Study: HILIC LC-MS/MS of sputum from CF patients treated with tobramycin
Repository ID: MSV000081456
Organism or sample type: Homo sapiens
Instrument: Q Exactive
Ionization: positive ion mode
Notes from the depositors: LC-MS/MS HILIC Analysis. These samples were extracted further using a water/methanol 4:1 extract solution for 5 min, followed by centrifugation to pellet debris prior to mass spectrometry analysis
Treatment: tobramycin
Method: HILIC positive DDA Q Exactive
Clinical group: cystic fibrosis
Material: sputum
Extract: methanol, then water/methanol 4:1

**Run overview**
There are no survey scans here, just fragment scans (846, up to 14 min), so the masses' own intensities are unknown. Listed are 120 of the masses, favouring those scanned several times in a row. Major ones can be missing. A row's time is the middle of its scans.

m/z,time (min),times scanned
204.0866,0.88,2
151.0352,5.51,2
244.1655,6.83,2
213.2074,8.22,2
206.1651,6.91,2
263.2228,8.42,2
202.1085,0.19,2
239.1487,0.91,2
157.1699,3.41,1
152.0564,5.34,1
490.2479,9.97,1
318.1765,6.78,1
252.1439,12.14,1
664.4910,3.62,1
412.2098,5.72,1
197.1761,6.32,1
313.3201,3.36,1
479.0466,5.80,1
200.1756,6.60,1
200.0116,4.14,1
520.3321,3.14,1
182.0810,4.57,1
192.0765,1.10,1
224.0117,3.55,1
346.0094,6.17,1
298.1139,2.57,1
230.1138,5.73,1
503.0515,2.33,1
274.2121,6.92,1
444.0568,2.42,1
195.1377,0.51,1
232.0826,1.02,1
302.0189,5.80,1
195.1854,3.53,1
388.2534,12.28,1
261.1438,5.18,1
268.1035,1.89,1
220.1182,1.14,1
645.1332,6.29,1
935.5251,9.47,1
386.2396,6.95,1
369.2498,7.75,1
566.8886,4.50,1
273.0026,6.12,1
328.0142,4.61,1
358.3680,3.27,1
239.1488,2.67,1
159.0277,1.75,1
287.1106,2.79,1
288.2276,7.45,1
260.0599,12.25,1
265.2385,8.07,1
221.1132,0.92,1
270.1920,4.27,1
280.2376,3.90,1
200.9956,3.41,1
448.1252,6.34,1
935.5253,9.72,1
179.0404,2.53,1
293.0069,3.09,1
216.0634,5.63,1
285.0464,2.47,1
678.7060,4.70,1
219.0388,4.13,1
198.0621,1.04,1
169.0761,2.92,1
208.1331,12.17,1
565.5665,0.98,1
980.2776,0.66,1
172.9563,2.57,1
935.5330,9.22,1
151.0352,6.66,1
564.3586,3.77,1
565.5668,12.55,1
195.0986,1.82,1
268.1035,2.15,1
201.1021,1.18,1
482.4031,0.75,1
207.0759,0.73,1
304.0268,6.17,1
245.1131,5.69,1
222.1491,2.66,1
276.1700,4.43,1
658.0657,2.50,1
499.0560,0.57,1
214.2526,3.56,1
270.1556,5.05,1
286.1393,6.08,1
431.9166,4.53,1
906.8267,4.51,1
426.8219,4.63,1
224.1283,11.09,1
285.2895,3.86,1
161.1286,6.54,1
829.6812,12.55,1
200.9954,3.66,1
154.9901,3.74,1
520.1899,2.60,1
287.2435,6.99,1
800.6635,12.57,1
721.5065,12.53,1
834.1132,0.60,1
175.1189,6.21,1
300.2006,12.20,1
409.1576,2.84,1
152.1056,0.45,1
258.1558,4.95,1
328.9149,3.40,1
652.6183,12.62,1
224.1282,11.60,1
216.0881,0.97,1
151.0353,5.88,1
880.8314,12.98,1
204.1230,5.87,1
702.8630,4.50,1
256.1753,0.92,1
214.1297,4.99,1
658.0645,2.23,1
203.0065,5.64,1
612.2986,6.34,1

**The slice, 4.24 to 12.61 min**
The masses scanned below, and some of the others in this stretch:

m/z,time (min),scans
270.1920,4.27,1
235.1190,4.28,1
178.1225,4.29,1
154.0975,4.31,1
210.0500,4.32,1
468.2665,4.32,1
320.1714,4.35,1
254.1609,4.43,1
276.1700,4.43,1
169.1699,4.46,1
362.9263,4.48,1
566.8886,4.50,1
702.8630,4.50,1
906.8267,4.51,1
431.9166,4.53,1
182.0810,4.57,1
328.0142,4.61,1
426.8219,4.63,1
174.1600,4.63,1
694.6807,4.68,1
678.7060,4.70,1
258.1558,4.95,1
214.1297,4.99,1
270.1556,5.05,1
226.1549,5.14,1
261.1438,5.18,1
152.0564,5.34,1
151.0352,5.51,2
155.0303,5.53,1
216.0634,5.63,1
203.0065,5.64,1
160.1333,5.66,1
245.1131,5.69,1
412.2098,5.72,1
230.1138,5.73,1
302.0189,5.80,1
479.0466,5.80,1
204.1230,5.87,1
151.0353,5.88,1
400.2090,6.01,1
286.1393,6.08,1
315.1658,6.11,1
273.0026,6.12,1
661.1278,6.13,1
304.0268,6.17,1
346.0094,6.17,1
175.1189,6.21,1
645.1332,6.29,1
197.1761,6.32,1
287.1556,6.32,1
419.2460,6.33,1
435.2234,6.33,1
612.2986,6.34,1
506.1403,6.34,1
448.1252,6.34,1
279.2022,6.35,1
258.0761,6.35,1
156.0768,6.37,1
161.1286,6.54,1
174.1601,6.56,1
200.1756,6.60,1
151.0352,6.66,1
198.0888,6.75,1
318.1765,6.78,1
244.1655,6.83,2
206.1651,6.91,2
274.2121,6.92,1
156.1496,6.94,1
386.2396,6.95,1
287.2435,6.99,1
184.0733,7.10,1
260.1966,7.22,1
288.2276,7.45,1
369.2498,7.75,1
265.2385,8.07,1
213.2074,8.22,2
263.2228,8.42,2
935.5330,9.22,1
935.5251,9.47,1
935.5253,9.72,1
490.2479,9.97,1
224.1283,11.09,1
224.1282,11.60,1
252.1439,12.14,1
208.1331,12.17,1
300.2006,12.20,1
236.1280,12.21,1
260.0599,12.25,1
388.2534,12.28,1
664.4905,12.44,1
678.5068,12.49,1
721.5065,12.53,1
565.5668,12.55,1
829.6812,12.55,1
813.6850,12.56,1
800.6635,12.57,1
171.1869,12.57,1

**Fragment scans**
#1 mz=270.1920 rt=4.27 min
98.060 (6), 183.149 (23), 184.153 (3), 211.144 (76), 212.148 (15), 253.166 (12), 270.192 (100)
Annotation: Tentatively cyclo(L-Leu-Arg), CC(C)CC1NC(=O)C(CCCNC(=N)N)NC1=O or a related isomer (C12H23N5O2, [M+H]+). Estimated probability 0.51. Class: Carboxylic acids and derivatives.
Peaks:
m/z 98.060 C5H8NO+
m/z 183.149 C10H19N2O+ (C2H5N3O lost)
m/z 211.144 C11H19N2O2+ (CH5N3 lost)
m/z 253.166 C12H21N4O2+ (NH3 lost)
m/z 270.192 C12H24N5O2+ precursor
Ranked candidates for C12H23N5O2 [M+H]+:
cyclo(L-Leu-Arg), CC(C)CC1NC(=O)C(CCCNC(=N)N)NC1=O, p=0.36
CCC(C)C1NC(=O)C(CCCNC(=N)N)NC1=O (in silico), p=0.08
other, p=0.56

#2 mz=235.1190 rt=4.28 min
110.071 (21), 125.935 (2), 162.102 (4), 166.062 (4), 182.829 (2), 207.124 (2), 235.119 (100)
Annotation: Tentatively Cyclo(his-pro), O=C1C(Cc2cnc[nH]2)N=C(O)C2CCCN12 (C11H14N4O2, [M+H]+). Estimated probability 0.55. Class: Carboxylic acids and derivatives.
Peaks:
m/z 110.071 C5H8N3+
m/z 162.102 C9H12N3+ (C2H3NO2 lost)
m/z 166.062 C7H8N3O2+ (C4H7N lost)
m/z 207.124 C10H15N4O+ (CO lost)
m/z 235.119 C11H15N4O2+ precursor
Ranked candidates:
Cyclo(his-pro), O=C1C(Cc2cnc[nH]2)N=C(O)C2CCCN12 as [M+H]+, p=0.55
Pro-His, O=C(O)C(Cc1cnc[nH]1)NC(=O)C1CCCN1 as [M+H-H2O]+, p=0.05
other, p=0.40

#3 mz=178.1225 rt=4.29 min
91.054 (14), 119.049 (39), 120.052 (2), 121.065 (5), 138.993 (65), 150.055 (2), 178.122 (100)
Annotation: Ion formula C11H16NO+; adduct and structure open.

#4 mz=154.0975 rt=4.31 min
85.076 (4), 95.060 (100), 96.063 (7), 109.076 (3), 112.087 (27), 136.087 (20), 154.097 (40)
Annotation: [M+H]+ of C7H11N3O, probably N-Acetylhistamine, CC(=O)NCCc1c[nH]cn1. Estimated probability 0.88.
Peaks:
m/z 95.060 C5H7N2+ from *CCc1c[nH]cn1
m/z 112.087 C5H10N3+ (C2H2O lost)
m/z 136.087 C7H10N3+ (H2O lost)
m/z 154.097 C7H12N3O+ precursor
Ranked candidates for C7H11N3O [M+H]+:
N-Acetylhistamine, CC(=O)NCCc1c[nH]cn1, p=0.88
other, p=0.12

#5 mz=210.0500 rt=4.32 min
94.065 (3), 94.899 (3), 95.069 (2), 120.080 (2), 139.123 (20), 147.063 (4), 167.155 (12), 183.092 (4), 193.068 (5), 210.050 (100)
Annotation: Not annotated.

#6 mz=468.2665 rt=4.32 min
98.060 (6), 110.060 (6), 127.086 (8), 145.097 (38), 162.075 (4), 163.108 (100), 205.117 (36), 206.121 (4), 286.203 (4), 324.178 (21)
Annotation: [M+H]+ of C18H37N5O9, probably Tobramycin, NCC1OC(OC2C(N)CC(N)C(OC3OC(CO)C(O)C(N)C3O)C2O)C(N)CC1O. Estimated probability 0.88. Class: Organooxygen compounds.
Peaks:
m/z 98.060 C5H8NO+
m/z 110.060 C6H8NO+
m/z 127.086 C6H11N2O+
m/z 145.097 C6H13N2O2+ from *C1OC(CN)C(O)CC1N
m/z 163.108 C6H15N2O3+ from *OC1OC(CN)C(O)CC1N
m/z 205.117 C8H17N2O4+
Ranked candidates for C18H37N5O9 [M+H]+:
Tobramycin, NCC1OC(OC2C(N)CC(N)C(OC3OC(CO)C(O)C(N)C3O)C2O)C(N)CC1O, p=0.88
other, p=0.12

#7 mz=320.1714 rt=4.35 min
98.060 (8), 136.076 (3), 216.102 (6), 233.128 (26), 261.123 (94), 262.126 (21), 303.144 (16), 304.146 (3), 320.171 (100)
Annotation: Tentatively N=C(N)NCCCC1NC(=O)C(Cc2ccc(O)cc2)NC1=O or a related isomer (C15H21N5O3, [M+H]+). Estimated probability 0.68. Class: Carboxylic acids and derivatives.
Peaks:
m/z 98.060 C5H8NO+
m/z 216.102 C13H14NO2+
m/z 233.128 C13H17N2O2+ (C2H5N3O lost)
m/z 261.123 C14H17N2O3+ (CH5N3 lost)
m/z 320.171 C15H22N5O3+ precursor

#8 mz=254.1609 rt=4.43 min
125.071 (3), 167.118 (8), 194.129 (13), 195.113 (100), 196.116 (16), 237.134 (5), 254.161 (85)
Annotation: Tentatively Verpacamide A, NC(N)=NCCCC1NC(=O)C2CCCN2C1=O or a related isomer (C11H19N5O2, [M+H]+). Estimated probability 0.60. Class: Carboxylic acids and derivatives.
Peaks:
m/z 167.118 C9H15N2O+ (C2H5N3O lost)
m/z 194.129 C10H16N3O+ (CH4N2O lost)
m/z 195.113 C10H15N2O2+ (CH5N3 lost)
m/z 237.134 C11H17N4O2+ (NH3 lost)
m/z 254.161 C11H20N5O2+ precursor

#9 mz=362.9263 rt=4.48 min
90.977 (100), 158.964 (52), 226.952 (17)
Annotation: Likely salt cluster ion. Estimated probability 0.80.

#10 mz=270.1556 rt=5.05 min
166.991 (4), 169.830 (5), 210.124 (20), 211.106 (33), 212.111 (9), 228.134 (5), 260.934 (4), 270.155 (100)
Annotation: Ion formula probably C11H20N5O3+. Estimated probability 0.63.
Peaks:
m/z 210.124 C10H16N3O2+ (CH4N2O lost)
m/z 211.106 C8H13N5O2+•
m/z 228.134 C10H18N3O3+ (CH2N2 lost)
m/z 270.155 C11H20N5O3+ precursor
Ranked candidates for C11H19N5O3 [M+H]+:
N=C(N)NCCCC1NC(=O)C2CC(O)CN2C1=O (in silico), p=0.06
CC(=O)CC1NC(=O)C(CCCN=C(N)N)NC1=O, p=0.05
other, p=0.89

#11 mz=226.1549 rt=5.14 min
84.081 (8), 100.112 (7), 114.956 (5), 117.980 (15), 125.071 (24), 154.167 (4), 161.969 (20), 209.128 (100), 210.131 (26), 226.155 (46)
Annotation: Ion formula probably C11H20N3O2+. Another ion of the same compound would help confirm this. Estimated probability 0.86.
Peaks:
m/z 84.081 C5H10N+
m/z 100.112 C6H14N+
m/z 125.071 C6H9N2O+
m/z 209.128 C11H17N2O2+ (NH3 lost)
m/z 226.155 C11H20N3O2+ precursor

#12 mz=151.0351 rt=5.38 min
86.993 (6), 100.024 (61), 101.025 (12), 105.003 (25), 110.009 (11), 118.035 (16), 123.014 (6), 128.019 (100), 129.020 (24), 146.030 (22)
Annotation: Probably not a sample metabolite as such: magnesium adduct ion, MgC5H7N2O2+. Estimated probability 0.79.

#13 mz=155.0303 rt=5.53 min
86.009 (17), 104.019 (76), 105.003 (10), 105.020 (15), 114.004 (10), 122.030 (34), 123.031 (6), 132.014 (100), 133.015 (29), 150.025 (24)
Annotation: Probably not a sample metabolite as such: magnesium adduct ion, MgC4H7N2O3+. Estimated probability 0.73.

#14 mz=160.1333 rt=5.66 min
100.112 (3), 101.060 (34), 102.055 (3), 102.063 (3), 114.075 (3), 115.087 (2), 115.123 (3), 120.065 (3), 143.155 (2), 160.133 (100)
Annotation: Ion formula C8H18NO2+; adduct and structure open. This scan alone may not settle the call. Estimated probability 0.98.
Peaks:
m/z 100.112 C6H14N+ (C2H4O2 lost)
m/z 101.060 C5H9O2+ (C3H9N lost)
m/z 102.055 C4H8NO2+ (C4H10 lost)
m/z 160.133 C8H18NO2+ precursor

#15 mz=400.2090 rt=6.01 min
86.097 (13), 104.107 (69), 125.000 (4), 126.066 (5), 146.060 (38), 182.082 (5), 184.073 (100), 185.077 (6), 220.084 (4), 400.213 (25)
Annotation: A weak lead: LPC 8:0;O, C16H34NO8P, [M+H]+. Estimated probability 0.60.
Peaks:
m/z 86.097 C5H12N+
m/z 104.107 C5H14NO+
m/z 146.060 C9H8NO+
m/z 184.073 C5H15NO4P+
m/z 400.213 C16H35NO8P+ precursor

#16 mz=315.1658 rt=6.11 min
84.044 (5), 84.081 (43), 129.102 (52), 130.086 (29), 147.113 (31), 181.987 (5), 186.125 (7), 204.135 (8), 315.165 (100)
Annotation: Likely formula C13H22N4O5 ([M+H]+, ion C13H23N4O5+). Estimated probability 0.84.
Peaks:
m/z 84.044 C4H6NO+
m/z 84.081 C5H10N+
m/z 129.102 C6H13N2O+
m/z 130.086 C6H12NO2+
m/z 147.113 C6H15N2O2+
m/z 315.165 C13H23N4O5+ precursor
Ranked candidates for C13H22N4O5 [M+H]+:
PyroGlu-Gly-Lys, NCCCCC(NC(=O)CNC(=O)C1CCC(=O)N1)C(=O)O, p=0.30
other, p=0.70

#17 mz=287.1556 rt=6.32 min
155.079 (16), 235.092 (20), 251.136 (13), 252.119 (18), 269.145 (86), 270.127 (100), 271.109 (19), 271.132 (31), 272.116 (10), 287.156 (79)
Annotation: Losses from the precursor: H2O to 269.145, H2O + NH3 to 252.119, 2 H2O to 251.136.

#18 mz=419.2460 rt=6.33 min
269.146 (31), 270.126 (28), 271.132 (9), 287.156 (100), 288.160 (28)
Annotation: Tentative formulas, best first: C23H36N2O3P+ 0.78. If right, neutral C23H35N2O3P, [M+H]+.

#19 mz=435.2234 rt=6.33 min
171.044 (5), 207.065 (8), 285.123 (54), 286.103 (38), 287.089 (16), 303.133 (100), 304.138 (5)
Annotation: Tentative formulas, best first: C21H31N4O6+ 0.30.

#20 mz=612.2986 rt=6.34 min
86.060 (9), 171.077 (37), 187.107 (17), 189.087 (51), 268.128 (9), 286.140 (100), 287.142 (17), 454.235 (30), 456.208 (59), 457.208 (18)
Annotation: Small ions: 171.077 C7H11N2O3+, 86.060 C4H8NO+.

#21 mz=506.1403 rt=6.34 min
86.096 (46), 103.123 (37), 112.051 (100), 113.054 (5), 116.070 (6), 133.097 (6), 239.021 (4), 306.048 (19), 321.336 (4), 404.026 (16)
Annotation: Tentative formulas, best first: C22H24N3O11+ 0.62. If right, neutral C22H23N3O11, [M+H]+. Under C22H24N3O11+: fragment formulas: 404.026 C17H10NO11+, 133.097 C5H13N2O2+, 116.070 C5H10NO2+, 112.051 C4H6N3O+, 103.123 C5H15N2+, 86.096 C5H12N+.

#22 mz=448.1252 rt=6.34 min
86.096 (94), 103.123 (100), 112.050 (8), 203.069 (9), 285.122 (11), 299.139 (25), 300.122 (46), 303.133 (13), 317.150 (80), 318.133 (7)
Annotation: Small ions: 112.050 C4H6N3O+, 103.123 C5H15N2+, 86.096 C5H12N+.

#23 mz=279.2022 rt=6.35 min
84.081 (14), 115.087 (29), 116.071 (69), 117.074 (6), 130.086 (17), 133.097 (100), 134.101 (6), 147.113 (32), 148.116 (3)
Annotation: Tentative formulas, best first: C11H27N4O4+ 0.69. If right, neutral C11H26N4O4, [M+H]+. Under C11H27N4O4+: fragment formulas: 147.113 C6H15N2O2+, 133.097 C5H13N2O2+, 130.086 C6H12NO2+, 116.071 C5H10NO2+, 115.087 C5H11N2O+, 84.081 C5H10N+.

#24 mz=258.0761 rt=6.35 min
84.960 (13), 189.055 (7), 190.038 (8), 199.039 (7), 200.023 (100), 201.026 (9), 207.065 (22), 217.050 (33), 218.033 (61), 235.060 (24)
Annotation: Probably not a sample metabolite as such: calcium adduct ion, CaC8H16N3O4+. Estimated probability 0.82.

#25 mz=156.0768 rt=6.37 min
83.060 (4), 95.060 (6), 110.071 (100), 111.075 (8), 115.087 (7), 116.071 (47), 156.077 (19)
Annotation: Tentatively histidine, NC(Cc1c[nH]cn1)C(=O)O (C6H9N3O2, [M+H]+). Estimated probability 0.66. Class: Carboxylic acids and derivatives.
Peaks:
m/z 95.060 C5H7N2+ (CH3NO2 lost)
m/z 110.071 C5H8N3+ (CH2O2 lost)
m/z 116.071 C5H10NO2+ (CN2 lost)
m/z 156.077 C6H10N3O2+ precursor
Ranked candidates for C6H9N3O2 [M+H]+:
histidine, NC(Cc1c[nH]cn1)C(=O)O, p=0.66
other, p=0.34

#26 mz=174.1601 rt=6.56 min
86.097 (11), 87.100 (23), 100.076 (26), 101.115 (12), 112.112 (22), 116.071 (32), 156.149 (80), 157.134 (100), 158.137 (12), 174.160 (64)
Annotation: Likely formula C8H19N3O ([M+H]+, ion C8H20N3O+). Estimated probability 0.83.
Peaks:
m/z 86.097 C5H12N+ (C3H8N2O lost)
m/z 100.076 C5H10NO+ (C3H10N2 lost)
m/z 112.112 C7H14N+ (CH6N2O lost)
m/z 156.149 C8H18N3+ (H2O lost)
m/z 157.134 C8H17N2O+ (NH3 lost)
m/z 174.160 C8H20N3O+ precursor
Ranked candidates for C8H19N3O [M+H]+:
N-[3-(3-aminopropylamino)propyl]acetamide, CC(=O)NCCCNCCCN, p=0.12
N,N-bis(3-aminopropyl)acetamide, CC(=O)N(CCCN)CCCN, p=0.08
CC(=O)NCCCCNCCN (in silico), p=0.05
other, p=0.75

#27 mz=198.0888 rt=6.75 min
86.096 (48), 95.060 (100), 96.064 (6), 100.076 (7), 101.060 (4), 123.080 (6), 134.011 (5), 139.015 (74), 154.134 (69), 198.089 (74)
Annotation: Ion formula C6H17NO4P+; adduct and structure open.

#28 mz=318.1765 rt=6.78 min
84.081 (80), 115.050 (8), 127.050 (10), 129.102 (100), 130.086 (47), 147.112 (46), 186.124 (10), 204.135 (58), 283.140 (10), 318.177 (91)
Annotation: Likely formula C12H23N5O5 ([M+H]+, ion C12H24N5O5+). Estimated probability 0.99. Class: Polypeptides.
Peaks:
m/z 84.081 C5H10N+
m/z 115.050 C4H7N2O2+
m/z 127.050 C5H7N2O2+
m/z 129.102 C6H13N2O+
m/z 130.086 C6H12NO2+
m/z 147.112 C6H15N2O2+
m/z 186.124 C8H16N3O2+
m/z 204.135 C8H18N3O3+
m/z 283.140 C12H19N4O4+ (H2O + NH3 lost)
m/z 318.177 C12H24N5O5+ precursor
Ranked candidates for C12H23N5O5 [M+H]+:
NCCCCC(NC(=O)CNC(=O)CNC(=O)CN)C(=O)O (in silico), p=0.18
other, p=0.82

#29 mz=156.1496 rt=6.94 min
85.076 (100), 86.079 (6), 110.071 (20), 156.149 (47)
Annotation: Ion formula C8H18N3+; adduct and structure open. Estimated probability 0.99.
Peaks:
m/z 85.076 C4H9N2+ (C4H9N lost)
m/z 156.149 C8H18N3+ precursor

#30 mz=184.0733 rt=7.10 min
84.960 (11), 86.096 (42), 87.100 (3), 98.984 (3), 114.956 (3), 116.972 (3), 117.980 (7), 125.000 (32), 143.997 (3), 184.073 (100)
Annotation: Ion formula C5H15NO4P+; adduct and structure open. Estimated probability 1.00.
Peaks:
m/z 86.096 C5H12N+ (H3PO4 lost)
m/z 98.984 H4O4P+ (C5H11N lost)
m/z 125.000 C2H6O4P+ (C3H9N lost)
m/z 184.073 C5H15NO4P+ precursor

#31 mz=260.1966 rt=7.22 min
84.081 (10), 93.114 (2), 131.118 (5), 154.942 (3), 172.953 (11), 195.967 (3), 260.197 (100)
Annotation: Small ions: 131.118 C6H15N2O+, 84.081 C5H10N+.

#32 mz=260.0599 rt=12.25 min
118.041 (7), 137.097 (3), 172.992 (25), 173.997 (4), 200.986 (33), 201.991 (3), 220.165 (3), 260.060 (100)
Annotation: Tentative formulas, best first: C12H16Cl2NO+ 0.53. If right, neutral C12H15Cl2NO, [M+H]+. Under C12H16Cl2NO+: fragment formulas: 200.986 C9H7Cl2O+, 172.992 C8H7Cl2+, 137.097 C9H13O+, 118.041 C5H9ClN+. Losses from the precursor: C3H9N to 200.986.

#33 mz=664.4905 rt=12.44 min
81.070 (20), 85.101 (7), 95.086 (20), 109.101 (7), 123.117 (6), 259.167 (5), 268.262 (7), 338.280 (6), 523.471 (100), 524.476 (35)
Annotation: phosphatidylethanolamine; PE 30:0; C35H70NO8P; [M+H]+.
Peaks:
m/z 81.070 C6H9+
m/z 85.101 C6H13+
m/z 95.086 C7H11+
m/z 109.101 C8H13+
m/z 123.117 C9H15+
m/z 523.471 C33H63O4+

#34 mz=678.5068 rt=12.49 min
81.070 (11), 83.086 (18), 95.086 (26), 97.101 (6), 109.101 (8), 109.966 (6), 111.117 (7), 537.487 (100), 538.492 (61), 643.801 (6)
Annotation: PE 31:0, C36H72NO8P, [M+H]+; phosphatidylethanolamine by its class-specific fragments.
Peaks:
m/z 81.070 C6H9+
m/z 83.086 C6H11+
m/z 95.086 C7H11+
m/z 97.101 C7H13+
m/z 109.101 C8H13+
m/z 111.117 C8H15+
m/z 537.487 C34H65O4+

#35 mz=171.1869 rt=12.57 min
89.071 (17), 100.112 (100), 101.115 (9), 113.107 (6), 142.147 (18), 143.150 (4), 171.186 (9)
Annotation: Small ions: 113.107 C6H13N2+, 100.112 C6H14N+.

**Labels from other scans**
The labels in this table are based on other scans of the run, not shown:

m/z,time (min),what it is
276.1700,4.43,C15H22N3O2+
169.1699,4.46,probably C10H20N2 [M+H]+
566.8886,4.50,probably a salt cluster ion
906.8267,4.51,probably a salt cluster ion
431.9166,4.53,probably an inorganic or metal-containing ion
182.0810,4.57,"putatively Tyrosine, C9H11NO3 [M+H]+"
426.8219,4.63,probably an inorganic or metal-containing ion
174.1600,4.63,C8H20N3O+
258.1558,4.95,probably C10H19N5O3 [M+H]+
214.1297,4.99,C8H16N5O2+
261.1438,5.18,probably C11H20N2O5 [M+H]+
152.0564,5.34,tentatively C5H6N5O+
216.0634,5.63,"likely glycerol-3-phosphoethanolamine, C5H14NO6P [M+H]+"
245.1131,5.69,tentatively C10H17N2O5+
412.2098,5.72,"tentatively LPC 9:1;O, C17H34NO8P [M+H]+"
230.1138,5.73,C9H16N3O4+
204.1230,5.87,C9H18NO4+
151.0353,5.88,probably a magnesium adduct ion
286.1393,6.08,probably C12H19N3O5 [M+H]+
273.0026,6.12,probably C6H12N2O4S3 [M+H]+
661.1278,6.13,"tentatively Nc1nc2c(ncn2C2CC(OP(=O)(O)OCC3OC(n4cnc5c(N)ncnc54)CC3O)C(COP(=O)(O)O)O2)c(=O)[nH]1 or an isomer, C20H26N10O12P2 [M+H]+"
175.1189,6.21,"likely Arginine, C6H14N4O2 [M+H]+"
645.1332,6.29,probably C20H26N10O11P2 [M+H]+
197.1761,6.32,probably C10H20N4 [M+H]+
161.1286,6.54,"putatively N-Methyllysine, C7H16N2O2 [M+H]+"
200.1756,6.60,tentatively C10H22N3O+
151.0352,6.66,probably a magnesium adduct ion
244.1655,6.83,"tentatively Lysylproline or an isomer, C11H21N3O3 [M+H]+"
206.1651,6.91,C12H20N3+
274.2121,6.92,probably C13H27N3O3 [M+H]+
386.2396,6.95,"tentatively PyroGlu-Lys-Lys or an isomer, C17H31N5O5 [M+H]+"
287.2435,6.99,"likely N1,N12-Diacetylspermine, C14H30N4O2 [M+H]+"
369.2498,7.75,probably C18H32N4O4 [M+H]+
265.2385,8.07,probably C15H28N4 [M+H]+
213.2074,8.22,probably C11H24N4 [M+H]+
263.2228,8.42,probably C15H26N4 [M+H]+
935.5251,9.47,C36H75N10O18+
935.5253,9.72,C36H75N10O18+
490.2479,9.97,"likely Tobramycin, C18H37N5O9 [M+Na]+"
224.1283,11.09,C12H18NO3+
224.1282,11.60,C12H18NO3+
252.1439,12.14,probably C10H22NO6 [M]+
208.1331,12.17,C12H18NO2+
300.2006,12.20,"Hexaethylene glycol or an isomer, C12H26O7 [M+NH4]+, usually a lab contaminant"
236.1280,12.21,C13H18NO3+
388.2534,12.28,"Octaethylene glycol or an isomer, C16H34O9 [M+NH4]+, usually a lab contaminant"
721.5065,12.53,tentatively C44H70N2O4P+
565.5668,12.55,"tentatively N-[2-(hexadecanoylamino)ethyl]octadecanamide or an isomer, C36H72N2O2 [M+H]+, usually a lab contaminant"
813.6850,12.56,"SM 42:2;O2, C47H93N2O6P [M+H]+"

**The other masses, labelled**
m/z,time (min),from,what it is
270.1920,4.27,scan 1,"tentatively cyclo(L-Leu-Arg) or an isomer, C12H23N5O2 [M+H]+"
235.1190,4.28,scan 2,"tentatively Cyclo(his-pro), C11H14N4O2 [M+H]+"
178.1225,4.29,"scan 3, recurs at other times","probably C11H16NO+ (perhaps background, or a peak's tail)"
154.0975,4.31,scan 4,"likely N-Acetylhistamine, C7H11N3O [M+H]+"
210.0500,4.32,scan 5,unknown
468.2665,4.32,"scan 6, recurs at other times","likely Tobramycin, C18H37N5O9 [M+H]+ (perhaps background, or a peak's tail)"
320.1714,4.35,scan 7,"tentatively N=C(N)NCCCC1NC(=O)C(Cc2ccc(O)cc2)NC1=O or an isomer, C15H21N5O3 [M+H]+"
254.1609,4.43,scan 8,"tentatively Verpacamide A or an isomer, C11H19N5O2 [M+H]+"
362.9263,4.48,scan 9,probably a salt cluster ion
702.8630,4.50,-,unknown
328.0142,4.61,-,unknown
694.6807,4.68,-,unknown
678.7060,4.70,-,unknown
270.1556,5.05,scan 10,tentatively C11H20N5O3+
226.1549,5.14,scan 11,tentatively C11H20N3O2+
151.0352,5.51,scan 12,probably a magnesium adduct ion
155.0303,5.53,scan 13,probably a magnesium adduct ion
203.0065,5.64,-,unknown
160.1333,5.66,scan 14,probably C8H18NO2+
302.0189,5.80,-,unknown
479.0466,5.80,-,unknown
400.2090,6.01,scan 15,"tentatively LPC 8:0;O, C16H34NO8P [M+H]+"
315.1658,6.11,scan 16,probably C13H22N4O5 [M+H]+
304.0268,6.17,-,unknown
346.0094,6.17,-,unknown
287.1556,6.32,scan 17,unknown
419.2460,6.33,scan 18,unknown
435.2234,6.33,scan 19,unknown
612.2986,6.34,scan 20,unknown
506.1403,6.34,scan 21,unknown
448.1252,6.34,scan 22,unknown
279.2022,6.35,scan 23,unknown
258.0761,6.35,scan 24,probably a calcium adduct ion
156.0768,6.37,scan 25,"tentatively histidine, C6H9N3O2 [M+H]+"
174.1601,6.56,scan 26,probably C8H19N3O [M+H]+
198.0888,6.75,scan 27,probably C6H17NO4P+
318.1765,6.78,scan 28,probably C12H23N5O5 [M+H]+
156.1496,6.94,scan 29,C8H18N3+
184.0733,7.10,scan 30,C5H15NO4P+
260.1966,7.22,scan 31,unknown
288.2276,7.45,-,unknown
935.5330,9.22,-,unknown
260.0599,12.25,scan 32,unknown
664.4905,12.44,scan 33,"PE 30:0, C35H70NO8P [M+H]+"
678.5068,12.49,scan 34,"PE 31:0, C36H72NO8P [M+H]+"
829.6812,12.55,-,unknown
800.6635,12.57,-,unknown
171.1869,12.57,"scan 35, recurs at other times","unknown (perhaps background, or a peak's tail)"